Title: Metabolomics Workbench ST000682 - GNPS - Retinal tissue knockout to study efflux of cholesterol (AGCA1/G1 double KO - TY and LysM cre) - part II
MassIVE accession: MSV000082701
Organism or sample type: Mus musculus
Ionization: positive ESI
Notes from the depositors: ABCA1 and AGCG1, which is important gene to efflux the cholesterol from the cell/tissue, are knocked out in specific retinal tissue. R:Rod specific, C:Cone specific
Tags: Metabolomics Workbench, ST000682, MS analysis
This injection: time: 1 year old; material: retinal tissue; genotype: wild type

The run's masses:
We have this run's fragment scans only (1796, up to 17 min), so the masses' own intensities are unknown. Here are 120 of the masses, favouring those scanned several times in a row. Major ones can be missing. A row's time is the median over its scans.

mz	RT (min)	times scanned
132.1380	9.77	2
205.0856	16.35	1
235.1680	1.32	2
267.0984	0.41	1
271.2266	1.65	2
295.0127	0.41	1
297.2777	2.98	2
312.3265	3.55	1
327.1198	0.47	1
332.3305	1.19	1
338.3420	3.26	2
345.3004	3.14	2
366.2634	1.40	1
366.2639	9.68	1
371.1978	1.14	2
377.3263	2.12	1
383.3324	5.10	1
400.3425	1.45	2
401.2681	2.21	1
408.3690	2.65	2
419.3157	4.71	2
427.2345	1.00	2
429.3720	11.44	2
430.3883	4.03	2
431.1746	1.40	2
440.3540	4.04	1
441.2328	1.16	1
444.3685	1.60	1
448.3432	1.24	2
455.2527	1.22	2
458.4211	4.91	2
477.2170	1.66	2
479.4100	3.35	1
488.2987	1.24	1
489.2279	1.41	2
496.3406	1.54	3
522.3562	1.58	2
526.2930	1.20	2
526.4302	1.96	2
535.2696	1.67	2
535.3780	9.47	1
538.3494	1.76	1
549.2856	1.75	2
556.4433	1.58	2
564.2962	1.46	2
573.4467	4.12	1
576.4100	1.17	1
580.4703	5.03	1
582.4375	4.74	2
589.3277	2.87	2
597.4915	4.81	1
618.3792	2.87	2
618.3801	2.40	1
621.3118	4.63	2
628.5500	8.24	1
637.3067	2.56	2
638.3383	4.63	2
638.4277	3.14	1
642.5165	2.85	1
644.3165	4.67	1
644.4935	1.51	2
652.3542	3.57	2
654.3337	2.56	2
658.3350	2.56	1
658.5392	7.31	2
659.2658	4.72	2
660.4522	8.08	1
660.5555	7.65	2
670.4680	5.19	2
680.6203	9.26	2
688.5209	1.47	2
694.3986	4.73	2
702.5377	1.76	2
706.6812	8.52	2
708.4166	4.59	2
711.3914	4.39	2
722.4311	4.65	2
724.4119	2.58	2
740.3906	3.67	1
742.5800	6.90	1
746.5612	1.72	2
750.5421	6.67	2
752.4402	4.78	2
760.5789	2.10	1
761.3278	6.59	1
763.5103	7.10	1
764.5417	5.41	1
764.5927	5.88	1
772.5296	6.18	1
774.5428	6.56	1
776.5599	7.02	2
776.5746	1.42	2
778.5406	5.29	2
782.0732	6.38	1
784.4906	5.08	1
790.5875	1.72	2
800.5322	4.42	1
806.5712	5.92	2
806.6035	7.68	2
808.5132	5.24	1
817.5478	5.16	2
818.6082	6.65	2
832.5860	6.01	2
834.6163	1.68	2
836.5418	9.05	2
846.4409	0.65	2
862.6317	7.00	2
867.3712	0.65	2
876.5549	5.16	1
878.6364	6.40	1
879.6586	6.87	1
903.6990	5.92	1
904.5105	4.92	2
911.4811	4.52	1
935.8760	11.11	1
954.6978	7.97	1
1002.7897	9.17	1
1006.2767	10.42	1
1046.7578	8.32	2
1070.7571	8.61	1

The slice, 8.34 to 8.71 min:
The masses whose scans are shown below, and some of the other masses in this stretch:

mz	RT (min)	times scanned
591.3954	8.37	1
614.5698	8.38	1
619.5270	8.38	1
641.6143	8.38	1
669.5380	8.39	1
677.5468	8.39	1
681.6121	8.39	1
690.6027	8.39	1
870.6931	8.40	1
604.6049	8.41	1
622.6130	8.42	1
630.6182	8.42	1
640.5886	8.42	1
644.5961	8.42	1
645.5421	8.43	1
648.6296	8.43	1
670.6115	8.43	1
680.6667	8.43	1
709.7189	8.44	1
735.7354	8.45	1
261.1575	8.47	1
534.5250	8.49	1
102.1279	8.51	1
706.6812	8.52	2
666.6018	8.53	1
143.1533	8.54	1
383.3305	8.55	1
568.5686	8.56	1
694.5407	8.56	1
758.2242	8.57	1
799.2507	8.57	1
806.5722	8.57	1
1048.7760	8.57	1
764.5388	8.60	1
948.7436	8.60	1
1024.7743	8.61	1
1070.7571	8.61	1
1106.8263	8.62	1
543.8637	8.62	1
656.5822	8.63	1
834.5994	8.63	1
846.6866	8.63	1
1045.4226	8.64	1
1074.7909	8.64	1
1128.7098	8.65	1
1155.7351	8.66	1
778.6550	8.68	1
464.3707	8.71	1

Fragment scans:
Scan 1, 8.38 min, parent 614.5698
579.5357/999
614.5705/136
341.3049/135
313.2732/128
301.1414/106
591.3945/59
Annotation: Best ion formula, uncertain: C37H76NO5+.
Fragment ions: m/z 313.2732 C19H37O3+ | m/z 341.3049 C21H41O3+ | m/z 579.5357 C37H71O4+ loss of H2O + NH3 | m/z 614.5705 precursor

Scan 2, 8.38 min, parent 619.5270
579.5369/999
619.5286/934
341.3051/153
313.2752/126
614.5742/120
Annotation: Best ion formula, uncertain: C37H72NaO5+.
Fragment ions: m/z 313.2752 C19H37O3+ | m/z 341.3051 C21H41O3+ | m/z 579.5369 C37H71O4+ loss of HNaO | m/z 619.5286 precursor

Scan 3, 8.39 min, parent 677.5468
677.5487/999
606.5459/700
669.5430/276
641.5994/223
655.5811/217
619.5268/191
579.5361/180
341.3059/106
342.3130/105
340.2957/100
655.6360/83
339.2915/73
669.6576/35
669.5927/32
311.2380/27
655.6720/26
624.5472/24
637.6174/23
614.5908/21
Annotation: Likely inorganic or metal-containing ion. Confidence 0.65.

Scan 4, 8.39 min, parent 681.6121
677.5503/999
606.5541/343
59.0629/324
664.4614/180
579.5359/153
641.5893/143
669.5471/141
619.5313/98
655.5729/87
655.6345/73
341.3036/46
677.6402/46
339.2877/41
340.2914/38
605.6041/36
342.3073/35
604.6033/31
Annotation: Best ion formula, uncertain: C41H81N2O5+. Another ion of the same compound would help confirm this.

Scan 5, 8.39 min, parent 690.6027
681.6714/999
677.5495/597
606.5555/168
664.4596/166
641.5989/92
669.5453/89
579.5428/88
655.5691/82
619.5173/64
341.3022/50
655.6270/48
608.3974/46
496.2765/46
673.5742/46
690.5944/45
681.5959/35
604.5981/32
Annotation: Best ion formula, uncertain: C41H81NNaO5+. Another ion of the same compound would help confirm this. Some main peaks are unassigned, so the spectrum may be mixed.

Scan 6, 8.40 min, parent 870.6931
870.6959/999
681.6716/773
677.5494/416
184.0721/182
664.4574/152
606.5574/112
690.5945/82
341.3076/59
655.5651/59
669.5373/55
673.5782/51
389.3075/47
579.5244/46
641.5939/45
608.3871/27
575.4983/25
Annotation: Best ion formula, uncertain: C50H97NO8P+.

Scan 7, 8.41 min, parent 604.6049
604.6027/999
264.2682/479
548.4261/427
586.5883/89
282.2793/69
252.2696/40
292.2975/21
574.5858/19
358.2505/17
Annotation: Formula only (level 4): ion C40H78NO2+; adduct uncertain.
Fragment ions: m/z 252.2696 C17H34N+ | m/z 264.2682 C18H34N+ | m/z 282.2793 C18H36NO+ | m/z 604.6027 precursor

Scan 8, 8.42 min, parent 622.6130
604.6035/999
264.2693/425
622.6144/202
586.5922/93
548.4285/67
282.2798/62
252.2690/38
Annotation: Level 3: Cer 18:1;O2/22:0 | C40H79NO3 | [M+H]+.
Fragment ions: m/z 264.2693 C18H34N+ | m/z 282.2798 C18H36NO+ | m/z 586.5922 C40H76NO+ loss of 2 H2O | m/z 604.6035 C40H78NO2+ loss of H2O | m/z 622.6144 precursor

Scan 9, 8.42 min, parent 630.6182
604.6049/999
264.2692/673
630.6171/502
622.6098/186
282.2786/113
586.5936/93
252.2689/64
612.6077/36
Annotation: Ion formula C42H80NO2+; adduct and structure open. Confidence 0.95. Likely class: Sphingolipids. A better scan would help confirm this.
Fragment ions: m/z 252.2689 C17H34N+ | m/z 264.2692 C18H34N+ | m/z 282.2786 C18H36NO+ | m/z 586.5936 C40H76NO+ loss of C2H4O | m/z 604.6049 C40H78NO2+ loss of C2H2 | m/z 630.6171 precursor

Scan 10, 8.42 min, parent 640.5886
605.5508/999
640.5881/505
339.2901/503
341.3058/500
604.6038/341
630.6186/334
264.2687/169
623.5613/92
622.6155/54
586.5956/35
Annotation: The fragments point to diacylglycerol: DG 18:0_18:1, C39H74O5, [M+NH4]+.
Fragment ions: m/z 264.2687 C18H34N+ | m/z 339.2901 C21H39O3+ | m/z 341.3058 C21H41O3+ | m/z 605.5508 C39H73O4+ loss of H2O + NH3 | m/z 623.5613 C39H75O5+ loss of NH3 | m/z 640.5881 precursor

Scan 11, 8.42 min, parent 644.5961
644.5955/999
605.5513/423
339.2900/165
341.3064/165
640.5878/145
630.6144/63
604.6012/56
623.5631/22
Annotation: Comes out with scan 8, and the two masses fit one molecule, C40H79NO3, as [M+H]+ there and [M+Na]+ here. That would make the ion C40H79NNaO3+.

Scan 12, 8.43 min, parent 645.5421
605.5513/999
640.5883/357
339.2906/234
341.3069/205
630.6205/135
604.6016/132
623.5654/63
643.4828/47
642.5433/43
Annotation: Appears at about the same time as scan 10, and the two masses fit one molecule, C39H74O5, as [M+NH4]+ there and [M+Na]+ here. The ion is then C39H74NaO5+.
Fragment ions: m/z 339.2906 C21H39O3+ | m/z 341.3069 C21H41O3+

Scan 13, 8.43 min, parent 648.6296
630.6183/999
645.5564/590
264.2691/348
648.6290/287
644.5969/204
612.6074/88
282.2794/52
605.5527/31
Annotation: Fragments are those of a ceramide. Mass fits Cer 18:1;O2/24:1, C42H81NO3, as [M+H]+. Double-bond positions are not determined.
Fragment ions: m/z 264.2691 C18H34N+ | m/z 282.2794 C18H36NO+ | m/z 612.6074 C42H78NO+ loss of 2 H2O | m/z 630.6183 C42H80NO2+ loss of H2O | m/z 648.6290 precursor

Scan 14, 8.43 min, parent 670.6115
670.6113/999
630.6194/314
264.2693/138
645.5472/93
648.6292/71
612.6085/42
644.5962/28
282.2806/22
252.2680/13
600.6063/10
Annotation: Elutes with scan 13, and together they fit one molecule, C42H81NO3, as [M+H]+ there and [M+Na]+ here. Tentatively the lipid Cer 42:2;O2 (C42H81NO3, [M+Na]+). Confidence 0.56.
Fragment ions: m/z 252.2680 C17H34N+ | m/z 264.2693 C18H34N+ | m/z 282.2806 C18H36NO+ | m/z 670.6113 precursor

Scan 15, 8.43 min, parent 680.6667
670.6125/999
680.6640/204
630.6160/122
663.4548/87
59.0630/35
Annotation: Likely inorganic or metal-containing ion. Confidence 0.80.

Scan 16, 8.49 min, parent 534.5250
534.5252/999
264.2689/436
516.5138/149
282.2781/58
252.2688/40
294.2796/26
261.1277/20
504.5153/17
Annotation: ceramide; Cer 18:1;O2/17:0; C35H69NO3; [M+H-H2O]+.
Fragment ions: m/z 252.2688 C17H34N+ | m/z 264.2689 C18H34N+ | m/z 282.2781 C18H36NO+ | m/z 294.2796 C19H36NO+ | m/z 516.5138 C35H66NO+ loss of H2O | m/z 534.5252 precursor

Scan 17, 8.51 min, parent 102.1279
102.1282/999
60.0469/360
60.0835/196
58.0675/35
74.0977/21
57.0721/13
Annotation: Best ion formula, uncertain: C6H16N+.

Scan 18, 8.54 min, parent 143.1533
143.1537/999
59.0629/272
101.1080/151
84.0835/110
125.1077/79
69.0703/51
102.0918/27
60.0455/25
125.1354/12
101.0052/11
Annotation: C8H19N2+; most likely C8H18N2 as [M+H]+. No structure assigned.

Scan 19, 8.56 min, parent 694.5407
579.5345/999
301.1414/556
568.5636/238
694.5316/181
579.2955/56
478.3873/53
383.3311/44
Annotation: Ion formula C37H77NO8P+; adduct and structure open.

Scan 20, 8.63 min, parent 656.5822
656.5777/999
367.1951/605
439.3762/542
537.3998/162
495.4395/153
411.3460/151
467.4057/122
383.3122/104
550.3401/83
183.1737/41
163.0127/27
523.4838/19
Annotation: [M+NH4]+ of TG 36:0, C39H74O6 (rule-based lipid annotation). Sum composition; the individual chains are not resolved.
Fragment ions: m/z 183.1737 C12H23O+ | m/z 411.3460 C25H47O4+ | m/z 439.3762 C27H51O4+ | m/z 495.4395 C31H59O4+ | m/z 656.5777 precursor

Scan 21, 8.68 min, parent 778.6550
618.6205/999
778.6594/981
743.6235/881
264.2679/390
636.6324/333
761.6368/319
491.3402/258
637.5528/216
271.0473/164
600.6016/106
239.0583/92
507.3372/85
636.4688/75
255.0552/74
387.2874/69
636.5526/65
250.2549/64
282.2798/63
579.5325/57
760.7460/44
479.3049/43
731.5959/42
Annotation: Probably HexCer 41:2;O2, C47H89NO8, as [M+H-H2O]+.

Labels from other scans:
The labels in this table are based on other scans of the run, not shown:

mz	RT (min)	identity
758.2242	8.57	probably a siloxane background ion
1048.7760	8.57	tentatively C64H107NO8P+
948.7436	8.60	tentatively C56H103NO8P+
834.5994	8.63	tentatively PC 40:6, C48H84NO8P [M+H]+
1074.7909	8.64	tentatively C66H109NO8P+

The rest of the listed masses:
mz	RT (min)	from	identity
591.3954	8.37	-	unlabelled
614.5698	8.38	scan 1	tentatively C37H76NO5+
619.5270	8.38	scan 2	tentatively C37H72NaO5+
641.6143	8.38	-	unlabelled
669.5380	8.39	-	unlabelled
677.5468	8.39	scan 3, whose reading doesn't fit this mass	unlabelled
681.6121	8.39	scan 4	tentatively C41H81N2O5+
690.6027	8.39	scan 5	tentatively C41H81NNaO5+ (the spectrum may be mixed)
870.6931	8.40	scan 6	tentatively C50H97NO8P+
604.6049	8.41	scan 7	C40H78NO2+
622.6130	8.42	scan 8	Cer 18:1;O2/22:0, C40H79NO3 [M+H]+
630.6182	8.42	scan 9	probably C42H80NO2+
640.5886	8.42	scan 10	DG 18:0_18:1, C39H74O5 [M+NH4]+
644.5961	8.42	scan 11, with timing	probably [M+Na]+ of the molecule that gives 622.6130 (Cer 18:1;O2/22:0)
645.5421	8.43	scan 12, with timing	probably [M+Na]+ of the molecule that gives 640.5886 (DG 18:0_18:1)
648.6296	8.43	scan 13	Cer 18:1;O2/24:1, C42H81NO3 [M+H]+
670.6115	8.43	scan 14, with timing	probably [M+Na]+ of the molecule that gives 648.6296 (Cer 18:1;O2/24:1)
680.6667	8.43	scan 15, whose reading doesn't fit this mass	unlabelled
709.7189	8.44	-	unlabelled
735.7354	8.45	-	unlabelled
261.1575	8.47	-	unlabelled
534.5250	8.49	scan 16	Cer 18:1;O2/17:0, C35H69NO3 [M+H-H2O]+
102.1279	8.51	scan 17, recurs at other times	tentatively C6H16N+ (perhaps background, or a peak's tail)
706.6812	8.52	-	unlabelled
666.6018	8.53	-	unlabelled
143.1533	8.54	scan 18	probably C8H18N2 [M+H]+
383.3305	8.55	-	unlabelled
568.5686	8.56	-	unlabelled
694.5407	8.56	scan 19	probably C37H77NO8P+
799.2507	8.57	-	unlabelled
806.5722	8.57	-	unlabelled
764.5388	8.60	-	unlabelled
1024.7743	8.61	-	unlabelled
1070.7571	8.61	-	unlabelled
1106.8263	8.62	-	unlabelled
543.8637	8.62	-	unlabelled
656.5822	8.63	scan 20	TG 36:0, C39H74O6 [M+NH4]+
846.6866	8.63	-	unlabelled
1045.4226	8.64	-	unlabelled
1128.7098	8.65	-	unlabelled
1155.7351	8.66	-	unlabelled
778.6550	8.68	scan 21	likely HexCer 41:2;O2, C47H89NO8 [M+H-H2O]+
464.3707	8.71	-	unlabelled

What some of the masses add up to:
- At 8.42 min, 2 masses probably come from one molecule, Cer 18:1;O2/22:0 (C40H79NO3): 622.6130 [M+H]+ and 644.5961 [M+Na]+.
- At 8.42 min, 2 masses probably come from one molecule, DG 18:0_18:1 (C39H74O5): 640.5886 [M+NH4]+ and 645.5421 [M+Na]+.
- At 8.43 min, 2 masses probably come from one molecule, Cer 18:1;O2/24:1 (C42H81NO3): 648.6296 [M+H]+ and 670.6115 [M+Na]+.